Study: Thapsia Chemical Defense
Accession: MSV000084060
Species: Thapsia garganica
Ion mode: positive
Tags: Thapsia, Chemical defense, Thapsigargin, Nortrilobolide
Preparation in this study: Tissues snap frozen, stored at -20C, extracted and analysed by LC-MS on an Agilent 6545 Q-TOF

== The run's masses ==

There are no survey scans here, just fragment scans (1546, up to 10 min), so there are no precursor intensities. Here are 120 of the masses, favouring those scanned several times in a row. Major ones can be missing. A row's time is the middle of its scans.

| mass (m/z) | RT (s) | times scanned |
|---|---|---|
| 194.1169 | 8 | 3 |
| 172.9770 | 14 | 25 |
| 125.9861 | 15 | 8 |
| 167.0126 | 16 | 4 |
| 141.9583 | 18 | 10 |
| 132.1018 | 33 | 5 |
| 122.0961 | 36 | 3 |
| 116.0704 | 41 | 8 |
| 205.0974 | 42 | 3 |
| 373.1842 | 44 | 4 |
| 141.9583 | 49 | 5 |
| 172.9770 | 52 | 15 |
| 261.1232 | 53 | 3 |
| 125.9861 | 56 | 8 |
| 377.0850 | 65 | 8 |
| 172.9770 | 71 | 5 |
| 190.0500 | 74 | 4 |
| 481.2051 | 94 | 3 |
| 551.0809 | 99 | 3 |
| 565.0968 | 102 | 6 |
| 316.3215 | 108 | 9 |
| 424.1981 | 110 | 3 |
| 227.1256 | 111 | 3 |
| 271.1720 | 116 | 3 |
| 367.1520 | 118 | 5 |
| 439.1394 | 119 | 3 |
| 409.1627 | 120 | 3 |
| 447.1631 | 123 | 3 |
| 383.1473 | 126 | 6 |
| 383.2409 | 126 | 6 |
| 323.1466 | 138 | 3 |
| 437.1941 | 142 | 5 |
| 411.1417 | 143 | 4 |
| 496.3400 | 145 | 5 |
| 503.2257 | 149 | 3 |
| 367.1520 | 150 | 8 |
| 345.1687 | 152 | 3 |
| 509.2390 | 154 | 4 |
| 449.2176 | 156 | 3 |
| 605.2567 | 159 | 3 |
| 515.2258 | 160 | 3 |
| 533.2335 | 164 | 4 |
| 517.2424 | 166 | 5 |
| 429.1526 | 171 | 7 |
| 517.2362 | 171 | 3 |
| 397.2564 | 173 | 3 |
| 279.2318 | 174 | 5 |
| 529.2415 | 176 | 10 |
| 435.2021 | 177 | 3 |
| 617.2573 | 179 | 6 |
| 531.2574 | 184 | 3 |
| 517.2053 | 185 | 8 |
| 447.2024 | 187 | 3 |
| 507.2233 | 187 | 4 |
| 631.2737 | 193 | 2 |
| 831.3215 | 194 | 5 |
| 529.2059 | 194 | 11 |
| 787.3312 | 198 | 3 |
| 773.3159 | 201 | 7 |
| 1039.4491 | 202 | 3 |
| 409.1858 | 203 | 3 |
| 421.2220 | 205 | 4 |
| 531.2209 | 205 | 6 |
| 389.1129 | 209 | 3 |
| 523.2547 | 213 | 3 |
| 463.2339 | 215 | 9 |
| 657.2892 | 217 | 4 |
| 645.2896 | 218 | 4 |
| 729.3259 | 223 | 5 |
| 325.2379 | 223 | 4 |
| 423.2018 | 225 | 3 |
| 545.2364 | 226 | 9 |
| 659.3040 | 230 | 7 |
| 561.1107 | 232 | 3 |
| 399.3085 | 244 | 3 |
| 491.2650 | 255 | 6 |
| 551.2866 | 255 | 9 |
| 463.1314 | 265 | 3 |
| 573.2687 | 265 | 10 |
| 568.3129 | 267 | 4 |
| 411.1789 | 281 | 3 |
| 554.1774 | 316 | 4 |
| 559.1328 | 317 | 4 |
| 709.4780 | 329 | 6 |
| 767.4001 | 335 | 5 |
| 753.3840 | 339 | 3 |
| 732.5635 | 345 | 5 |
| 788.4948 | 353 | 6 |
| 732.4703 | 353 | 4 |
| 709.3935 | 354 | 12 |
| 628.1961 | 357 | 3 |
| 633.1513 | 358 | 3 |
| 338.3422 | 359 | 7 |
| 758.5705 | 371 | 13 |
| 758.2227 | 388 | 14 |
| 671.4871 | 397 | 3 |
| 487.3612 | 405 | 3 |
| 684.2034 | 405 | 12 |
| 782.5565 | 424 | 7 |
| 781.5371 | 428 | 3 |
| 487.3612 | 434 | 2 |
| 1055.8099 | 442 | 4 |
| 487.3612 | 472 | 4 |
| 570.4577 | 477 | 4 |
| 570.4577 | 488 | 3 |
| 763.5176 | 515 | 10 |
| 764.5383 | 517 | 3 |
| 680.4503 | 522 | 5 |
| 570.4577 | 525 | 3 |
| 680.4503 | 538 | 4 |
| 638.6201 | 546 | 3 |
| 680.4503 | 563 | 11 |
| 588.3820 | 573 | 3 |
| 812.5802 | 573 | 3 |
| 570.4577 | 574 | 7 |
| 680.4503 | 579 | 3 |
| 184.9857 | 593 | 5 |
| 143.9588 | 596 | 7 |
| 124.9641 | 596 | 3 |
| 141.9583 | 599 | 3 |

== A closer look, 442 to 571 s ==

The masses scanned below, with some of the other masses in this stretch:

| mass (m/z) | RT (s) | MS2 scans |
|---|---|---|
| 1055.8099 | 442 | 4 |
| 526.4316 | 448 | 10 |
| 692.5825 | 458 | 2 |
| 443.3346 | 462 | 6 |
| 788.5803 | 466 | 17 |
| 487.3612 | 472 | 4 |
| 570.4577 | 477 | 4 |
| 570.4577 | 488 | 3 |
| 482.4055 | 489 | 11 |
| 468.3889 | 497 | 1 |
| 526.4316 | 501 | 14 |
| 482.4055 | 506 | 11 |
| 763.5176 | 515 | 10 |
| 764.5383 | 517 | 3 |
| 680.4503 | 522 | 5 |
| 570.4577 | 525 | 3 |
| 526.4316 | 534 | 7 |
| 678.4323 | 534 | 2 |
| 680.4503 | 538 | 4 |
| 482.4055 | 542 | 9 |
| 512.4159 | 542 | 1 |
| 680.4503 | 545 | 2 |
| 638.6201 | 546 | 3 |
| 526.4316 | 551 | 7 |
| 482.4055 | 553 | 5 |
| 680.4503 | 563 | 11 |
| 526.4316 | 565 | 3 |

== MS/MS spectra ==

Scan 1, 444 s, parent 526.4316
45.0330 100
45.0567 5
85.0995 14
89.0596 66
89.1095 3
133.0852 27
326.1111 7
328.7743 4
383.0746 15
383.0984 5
Best ion formula, uncertain: C27H60NO8+. Confidence 0.72. Likely class: Organooxygen compounds.
Annotated peaks:
- 45.0330 C2H5O+
Ranked candidates for C27H56O8 [M+NH4]+:
- CCCCCCCCCCCCCOCCOCCOCCOCCOCCOCCOCCO: 0.21
- not listed: 0.79

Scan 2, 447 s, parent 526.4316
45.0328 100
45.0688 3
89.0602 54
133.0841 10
C27H60NO8+; most likely C27H56O8 as [M+NH4]+. No structure assigned. Confidence 0.72. Likely class: Organooxygen compounds.
Annotated peaks:
- 45.0328 C2H5O+
Ranked candidates for C27H56O8 [M+NH4]+:
- CCCCCCCCCCCCCOCCOCCOCCOCCOCCOCCOCCO: 0.21
- not listed: 0.79

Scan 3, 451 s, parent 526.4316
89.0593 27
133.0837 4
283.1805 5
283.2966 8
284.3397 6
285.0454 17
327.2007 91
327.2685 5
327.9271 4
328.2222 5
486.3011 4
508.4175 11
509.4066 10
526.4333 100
C27H60NO8+; most likely C27H56O8 as [M+NH4]+. No structure assigned. Confidence 0.90. Likely class: Organooxygen compounds. This scan alone may not settle the call.
Annotated peaks:
- 526.4333 C27H60NO8+ (precursor)
- 509.4066 C27H57O8+ (loss of NH3)
- 508.4175 C27H58NO7+ (loss of H2O)
- 327.2007 C14H31O8+

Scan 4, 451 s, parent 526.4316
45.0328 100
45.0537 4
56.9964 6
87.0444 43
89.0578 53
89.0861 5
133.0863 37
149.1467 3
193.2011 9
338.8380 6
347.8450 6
C27H60NO8+; most likely C27H56O8 as [M+NH4]+. No structure assigned. This scan alone may not settle the call. Confidence 0.88.
Annotated peaks:
- 87.0444 C4H7O2+
- 56.9964 C2HO2+
- 45.0328 C2H5O+
Ranked candidates for C27H56O8 [M+NH4]+:
- CCCCCCCCCCCCCOCCOCCOCCOCCOCCOCCOCCO: 0.10
- CCCCCCCCCCCC(C)OCCOCCOCCOCCOCCOCCOCCO (in silico): 0.09
- CC(C)CCCCCCCCCCOCCOCCOCCOCCOCCOCCOCCO: 0.04
- CCCCC(CCCC)(CCCC)OCCOCCOCCOCCOCCOCCOCCO: 0.04
- not listed: 0.73

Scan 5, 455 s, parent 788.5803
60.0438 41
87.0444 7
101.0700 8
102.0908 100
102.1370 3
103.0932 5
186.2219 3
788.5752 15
By mass alone: 101.0700 C4H9N2O+, 87.0444 C4H7O2+, 60.0438 C2H6NO+.

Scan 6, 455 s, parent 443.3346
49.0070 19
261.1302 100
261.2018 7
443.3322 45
Best ion formula, uncertain: C23H48NaO6+. This scan alone may not settle the call. Confidence 0.72.
Annotated peaks:
- 443.3322 C23H48NaO6+ (precursor)
- 261.1302 C10H22NaO6+
- 49.0070 C4H+
Ranked candidates for C23H48O6 [M+Na]+:
- 2-[2-[2-[2-(2-tridecoxyethoxy)ethoxy]ethoxy]ethoxy]ethanol, CCCCCCCCCCCCCOCCOCCOCCOCCOCCO: 0.11
- CC(C)CCCCCCCCCCOCCOCCOCCOCCOCCO: 0.03
- not listed: 0.86

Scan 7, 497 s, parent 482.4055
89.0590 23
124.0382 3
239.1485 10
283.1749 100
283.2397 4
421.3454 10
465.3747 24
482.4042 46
C25H56NO7+; most likely C25H52O7 as [M+NH4]+. No structure assigned. Confidence 0.90. Likely class: Organooxygen compounds.
Annotated peaks:
- 482.4042 C25H56NO7+ (precursor)
- 465.3747 C25H53O7+ (loss of NH3)
- 283.1749 C12H27O7+
- 239.1485 C10H23O6+
Ranked candidates for C25H52O7 [M+NH4]+:
- CCCCCCCCCCCCCOCCOCCOCCOCCOCCOCCO: 0.22
- CCCCCCCCCCCC(C)OCCOCCOCCOCCOCCOCCO (in silico): 0.10
- not listed: 0.68

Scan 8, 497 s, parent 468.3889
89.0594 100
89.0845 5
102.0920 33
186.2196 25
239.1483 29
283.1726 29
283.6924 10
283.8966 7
Best ion formula, uncertain: C24H54NO7+. Confidence 0.65.
Annotated peaks:
- 283.1726 C12H27O7+
- 239.1483 C10H23O6+

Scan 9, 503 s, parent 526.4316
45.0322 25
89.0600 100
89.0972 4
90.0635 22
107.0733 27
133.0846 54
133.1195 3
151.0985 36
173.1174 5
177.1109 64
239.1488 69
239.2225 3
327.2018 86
Composition C27H60NO8+; not identified further. Confidence 0.99. Likely class: Organooxygen compounds.
Annotated peaks:
- 327.2018 C14H31O8+
- 239.1488 C10H23O6+
- 173.1174 C9H17O3+
- 151.0985 C9H13NO+•
- 45.0322 C2H5O+

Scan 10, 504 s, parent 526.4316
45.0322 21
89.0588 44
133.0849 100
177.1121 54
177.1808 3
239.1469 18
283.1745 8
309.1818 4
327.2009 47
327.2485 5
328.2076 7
C27H60NO8+; most likely C27H56O8 as [M+NH4]+. No structure assigned. Confidence 0.96. Likely class: Organooxygen compounds.
Annotated peaks:
- 327.2009 C14H31O8+
- 283.1745 C12H27O7+
- 239.1469 C10H23O6+
Ranked candidates for C27H56O8 [M+NH4]+:
- CCCCCCCCCCCCCOCCOCCOCCOCCOCCOCCOCCO: 0.19
- CCCCCCCCCCCC(C)OCCOCCOCCOCCOCCOCCOCCO (in silico): 0.10
- not listed: 0.71

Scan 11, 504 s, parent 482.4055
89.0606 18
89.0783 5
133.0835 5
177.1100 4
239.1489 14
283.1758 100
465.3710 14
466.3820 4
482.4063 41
C25H56NO7+; most likely C25H52O7 as [M+NH4]+. No structure assigned. Confidence 0.93.
Annotated peaks:
- 482.4063 C25H56NO7+ (precursor)
- 283.1758 C12H27O7+
- 239.1489 C10H23O6+
Ranked candidates for C25H52O7 [M+NH4]+:
- CCCCCCCCCCCCCOCCOCCOCCOCCOCCOCCO: 0.12
- CCCCCCCCCCCC(C)OCCOCCOCCOCCOCCOCCO (in silico): 0.10
- not listed: 0.78

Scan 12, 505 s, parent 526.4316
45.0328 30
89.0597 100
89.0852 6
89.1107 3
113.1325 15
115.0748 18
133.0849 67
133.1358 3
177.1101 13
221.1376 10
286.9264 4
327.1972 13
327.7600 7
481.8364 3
C27H60NO8+; most likely C27H56O8 as [M+NH4]+. No structure assigned. Confidence 0.94. Likely class: Organooxygen compounds.
Annotated peaks:
- 115.0748 C6H11O2+
- 113.1325 C8H17+
- 45.0328 C2H5O+
Ranked candidates for C27H56O8 [M+NH4]+:
- CCCCCCCCCCCCCOCCOCCOCCOCCOCCOCCOCCO: 0.19
- CCCCCCCCCCCC(C)OCCOCCOCCOCCOCCOCCOCCO (in silico): 0.10
- not listed: 0.71

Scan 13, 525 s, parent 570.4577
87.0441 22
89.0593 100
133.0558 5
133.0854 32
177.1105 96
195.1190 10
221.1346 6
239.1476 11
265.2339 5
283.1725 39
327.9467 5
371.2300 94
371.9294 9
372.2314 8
C29H64NO9+; most likely C29H60O9 as [M+NH4]+. No structure assigned. Confidence 0.91.
Annotated peaks:
- 283.1725 C12H27O7+
- 239.1476 C10H23O6+
- 177.1105 C8H17O4+
- 133.0854 C6H13O3+
- 89.0593 C4H9O2+
- 87.0441 C4H7O2+
Ranked candidates for C29H60O9 [M+NH4]+:
- CCCCCCCCCCCC(C)OCCOCCOCCOCCOCCOCCOCCOCCO: 0.26
- CCCCCCCCCCCCCOCCOCCOCCOCCOCCOCCOCCOCCO: 0.14
- CCCCCCCCCCC(CC)OCCOCCOCCOCCOCCOCCOCCOCCO (in silico): 0.04
- CCCCCCC(CCCCCC)OCCOCCOCCOCCOCCOCCOCCOCCO (in silico): 0.03
- not listed: 0.53

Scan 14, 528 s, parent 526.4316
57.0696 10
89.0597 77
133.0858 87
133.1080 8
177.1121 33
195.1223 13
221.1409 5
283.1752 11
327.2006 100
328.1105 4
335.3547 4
C27H60NO8+; most likely C27H56O8 as [M+NH4]+. No structure assigned. Confidence 0.97. Likely class: Organooxygen compounds.
Annotated peaks:
- 327.2006 C14H31O8+
- 283.1752 C12H27O7+
- 195.1223 C8H19O5+
- 57.0696 C4H9+
Ranked candidates for C27H56O8 [M+NH4]+:
- CCCCCCCCCCCCCOCCOCCOCCOCCOCCOCCOCCO: 0.19
- CCCCCCCCCCCC(C)OCCOCCOCCOCCOCCOCCOCCO (in silico): 0.10
- not listed: 0.71

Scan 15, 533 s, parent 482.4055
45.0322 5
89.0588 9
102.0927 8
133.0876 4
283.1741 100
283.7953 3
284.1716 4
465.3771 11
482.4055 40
C25H56NO7+; most likely C25H52O7 as [M+NH4]+. No structure assigned. Confidence 0.95.
Annotated peaks:
- 482.4055 C25H56NO7+ (precursor)
- 465.3771 C25H53O7+ (loss of NH3)
- 284.1716 C11H26NO7+
- 283.1741 C12H27O7+
- 45.0322 C2H5O+

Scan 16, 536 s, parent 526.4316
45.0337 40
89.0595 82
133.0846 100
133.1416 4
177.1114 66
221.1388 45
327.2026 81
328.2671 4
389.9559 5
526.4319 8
C27H60NO8+; most likely C27H56O8 as [M+NH4]+. No structure assigned. Confidence 0.96. Likely class: Organooxygen compounds.
Annotated peaks:
- 526.4319 C27H60NO8+ (precursor)
- 327.2026 C14H31O8+
- 45.0337 C2H5O+
Ranked candidates for C27H56O8 [M+NH4]+:
- CCCCCCCCCCCCCOCCOCCOCCOCCOCCOCCOCCO: 0.19
- CCCCCCCCCCCC(C)OCCOCCOCCOCCOCCOCCOCCO (in silico): 0.10
- not listed: 0.71

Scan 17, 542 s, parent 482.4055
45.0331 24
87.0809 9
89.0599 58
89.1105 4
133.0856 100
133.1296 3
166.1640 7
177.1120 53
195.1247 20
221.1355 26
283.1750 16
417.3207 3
Composition C25H56NO7+; not identified further. Confidence 1.00. Likely class: Organooxygen compounds.
Annotated peaks:
- 283.1750 C12H27O7+
- 195.1247 C11H17NO2+•
- 87.0809 C5H11O+
- 45.0331 C2H5O+

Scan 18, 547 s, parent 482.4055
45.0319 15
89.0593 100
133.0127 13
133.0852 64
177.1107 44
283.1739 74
C25H56NO7+; most likely C25H52O7 as [M+NH4]+. No structure assigned. Confidence 0.92. Likely class: Organooxygen compounds.
Annotated peaks:
- 283.1739 C12H27O7+
- 133.0127 C4H5O5+
Ranked candidates for C25H52O7 [M+NH4]+:
- CCCCCCCCCCCCCOCCOCCOCCOCCOCCOCCO: 0.28
- CCCCCCCCCCCC(C)OCCOCCOCCOCCOCCOCCO (in silico): 0.06
- not listed: 0.66

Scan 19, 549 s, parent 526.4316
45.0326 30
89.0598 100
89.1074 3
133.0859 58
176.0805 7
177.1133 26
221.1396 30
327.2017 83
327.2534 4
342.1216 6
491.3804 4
Composition C27H60NO8+; not identified further. Confidence 0.99. Likely class: Organooxygen compounds.
Annotated peaks:
- 327.2017 C14H31O8+
- 45.0326 C2H5O+

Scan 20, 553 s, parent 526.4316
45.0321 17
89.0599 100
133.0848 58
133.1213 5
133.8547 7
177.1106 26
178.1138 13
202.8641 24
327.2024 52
C27H60NO8+; most likely C27H56O8 as [M+NH4]+. No structure assigned. Confidence 0.96. Likely class: Organooxygen compounds.
Annotated peaks:
- 327.2024 C14H31O8+
- 133.1213 C7H17O2+
Ranked candidates for C27H56O8 [M+NH4]+:
- CCCCCCCCCCCCCOCCOCCOCCOCCOCCOCCOCCO: 0.19
- CCCCCCCCCCCC(C)OCCOCCOCCOCCOCCOCCOCCO (in silico): 0.10
- not listed: 0.71

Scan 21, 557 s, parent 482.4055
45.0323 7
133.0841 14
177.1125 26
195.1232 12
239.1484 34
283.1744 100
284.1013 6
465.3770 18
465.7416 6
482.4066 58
C25H56NO7+; most likely C25H52O7 as [M+NH4]+. No structure assigned. Confidence 0.91. Likely class: Organooxygen compounds.
Annotated peaks:
- 482.4066 C25H56NO7+ (precursor)
- 465.3770 C25H53O7+ (loss of NH3)
- 283.1744 C12H27O7+
- 239.1484 C10H23O6+
- 195.1232 C8H19O5+
- 45.0323 C2H5O+
Ranked candidates for C25H52O7 [M+NH4]+:
- CCCCCCCCCCCCCOCCOCCOCCOCCOCCOCCO: 0.22
- CCCCCCCCCCCC(C)OCCOCCOCCOCCOCCOCCO (in silico): 0.10
- not listed: 0.68

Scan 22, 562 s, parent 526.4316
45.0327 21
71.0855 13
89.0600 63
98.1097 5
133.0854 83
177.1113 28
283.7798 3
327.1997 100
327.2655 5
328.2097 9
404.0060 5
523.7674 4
C27H60NO8+; most likely C27H56O8 as [M+NH4]+. No structure assigned. Confidence 0.95. Likely class: Organooxygen compounds.
Annotated peaks:
- 327.1997 C14H31O8+
- 71.0855 C5H11+
- 45.0327 C2H5O+
Ranked candidates for C27H56O8 [M+NH4]+:
- CCCCCCCCCCCCCOCCOCCOCCOCCOCCOCCOCCO: 0.19
- CCCCCCCCCCCC(C)OCCOCCOCCOCCOCCOCCOCCO (in silico): 0.10
- not listed: 0.71

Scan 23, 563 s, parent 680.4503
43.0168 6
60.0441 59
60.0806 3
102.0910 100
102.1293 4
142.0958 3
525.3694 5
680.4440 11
Tentatively the lipid PS 28:0 (C34H66NO10P, [M+H]+). This scan alone may not settle the call. Confidence 0.62.
Annotated peaks:
- 680.4440 C34H67NO10P+ (precursor)
- 102.0910 C5H12NO+
- 60.0441 C2H6NO+
- 43.0168 C2H3O+

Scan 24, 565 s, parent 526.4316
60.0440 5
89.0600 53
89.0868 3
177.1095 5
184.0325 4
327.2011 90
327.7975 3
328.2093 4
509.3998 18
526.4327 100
Best ion formula, uncertain: C27H60NO8+. Confidence 0.89.
Annotated peaks:
- 526.4327 C27H60NO8+ (precursor)
- 509.3998 C27H57O8+ (loss of NH3)
- 327.2011 C14H31O8+
Ranked candidates for C27H56O8 [M+NH4]+:
- CCCCCCCCCCCCCOCCOCCOCCOCCOCCOCCOCCO: 0.14
- CCCCCCCCCCCC(C)OCCOCCOCCOCCOCCOCCOCCO (in silico): 0.04
- CC(C)CCCCCCCCCCOCCOCCOCCOCCOCCOCCOCCO: 0.03
- not listed: 0.79

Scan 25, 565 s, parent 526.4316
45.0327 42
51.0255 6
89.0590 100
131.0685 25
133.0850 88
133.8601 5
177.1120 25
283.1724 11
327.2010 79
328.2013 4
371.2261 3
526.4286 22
C27H60NO8+; most likely C27H56O8 as [M+NH4]+. No structure assigned. Confidence 0.96. Likely class: Organooxygen compounds.
Annotated peaks:
- 526.4286 C27H60NO8+ (precursor)
- 327.2010 C14H31O8+
- 283.1724 C12H27O7+
- 45.0327 C2H5O+
Ranked candidates for C27H56O8 [M+NH4]+:
- CCCCCCCCCCCCCOCCOCCOCCOCCOCCOCCOCCO: 0.19
- CCCCCCCCCCCC(C)OCCOCCOCCOCCOCCOCCOCCO (in silico): 0.10
- not listed: 0.71

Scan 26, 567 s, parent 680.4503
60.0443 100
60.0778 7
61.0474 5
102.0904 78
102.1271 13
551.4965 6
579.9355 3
Tentatively the lipid PS 28:0 (C34H66NO10P, [M+H]+). This scan alone may not settle the call. Confidence 0.64.
Annotated peaks:
- 102.1271 C6H16N+
- 102.0904 C5H12NO+
- 60.0443 C2H6NO+

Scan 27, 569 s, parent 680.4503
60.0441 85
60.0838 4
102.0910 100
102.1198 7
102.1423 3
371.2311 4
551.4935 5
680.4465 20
Tentatively the lipid PS 28:0 (C34H66NO10P, [M+H]+). This scan alone may not settle the call. Confidence 0.66.
Annotated peaks:
- 680.4465 C34H67NO10P+ (precursor)
- 102.0910 C5H12NO+
- 60.0441 C2H6NO+

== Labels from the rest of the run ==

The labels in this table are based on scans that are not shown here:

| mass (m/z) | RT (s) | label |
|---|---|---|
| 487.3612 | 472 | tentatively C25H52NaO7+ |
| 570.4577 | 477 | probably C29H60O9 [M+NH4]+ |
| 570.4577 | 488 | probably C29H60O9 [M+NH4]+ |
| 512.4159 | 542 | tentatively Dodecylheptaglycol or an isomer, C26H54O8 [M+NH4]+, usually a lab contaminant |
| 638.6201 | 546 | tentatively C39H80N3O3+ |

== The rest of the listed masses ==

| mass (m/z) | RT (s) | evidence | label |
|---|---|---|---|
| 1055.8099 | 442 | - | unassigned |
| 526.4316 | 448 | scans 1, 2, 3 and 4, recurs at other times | probably C27H56O8 [M+NH4]+ (perhaps background, or a peak's tail) |
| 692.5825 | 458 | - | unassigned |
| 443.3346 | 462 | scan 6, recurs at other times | tentatively C23H48NaO6+ (perhaps background, or a peak's tail) |
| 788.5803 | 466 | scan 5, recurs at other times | unassigned (perhaps background, or a peak's tail) |
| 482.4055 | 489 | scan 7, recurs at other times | probably C25H52O7 [M+NH4]+ (perhaps background, or a peak's tail) |
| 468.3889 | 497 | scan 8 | tentatively C24H54NO7+ |
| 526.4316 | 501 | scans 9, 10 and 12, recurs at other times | probably C27H56O8 [M+NH4]+ (perhaps background, or a peak's tail) |
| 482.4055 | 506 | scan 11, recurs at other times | probably C25H52O7 [M+NH4]+ (perhaps background, or a peak's tail) |
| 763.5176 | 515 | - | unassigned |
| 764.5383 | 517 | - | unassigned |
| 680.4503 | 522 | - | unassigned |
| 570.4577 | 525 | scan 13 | probably C29H60O9 [M+NH4]+ |
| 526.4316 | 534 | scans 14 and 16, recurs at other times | probably C27H56O8 [M+NH4]+ (perhaps background, or a peak's tail) |
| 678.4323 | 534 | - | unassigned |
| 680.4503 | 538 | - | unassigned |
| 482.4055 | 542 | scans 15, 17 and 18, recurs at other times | probably C25H52O7 [M+NH4]+ (perhaps background, or a peak's tail) |
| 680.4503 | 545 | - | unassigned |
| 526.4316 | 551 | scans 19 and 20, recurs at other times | probably C27H56O8 [M+NH4]+ (perhaps background, or a peak's tail) |
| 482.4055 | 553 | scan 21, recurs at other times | probably C25H52O7 [M+NH4]+ (perhaps background, or a peak's tail) |
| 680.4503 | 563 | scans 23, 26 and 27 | tentatively PS 28:0, C34H66NO10P [M+H]+ |
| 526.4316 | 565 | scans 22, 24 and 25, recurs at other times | probably C27H56O8 [M+NH4]+ (perhaps background, or a peak's tail) |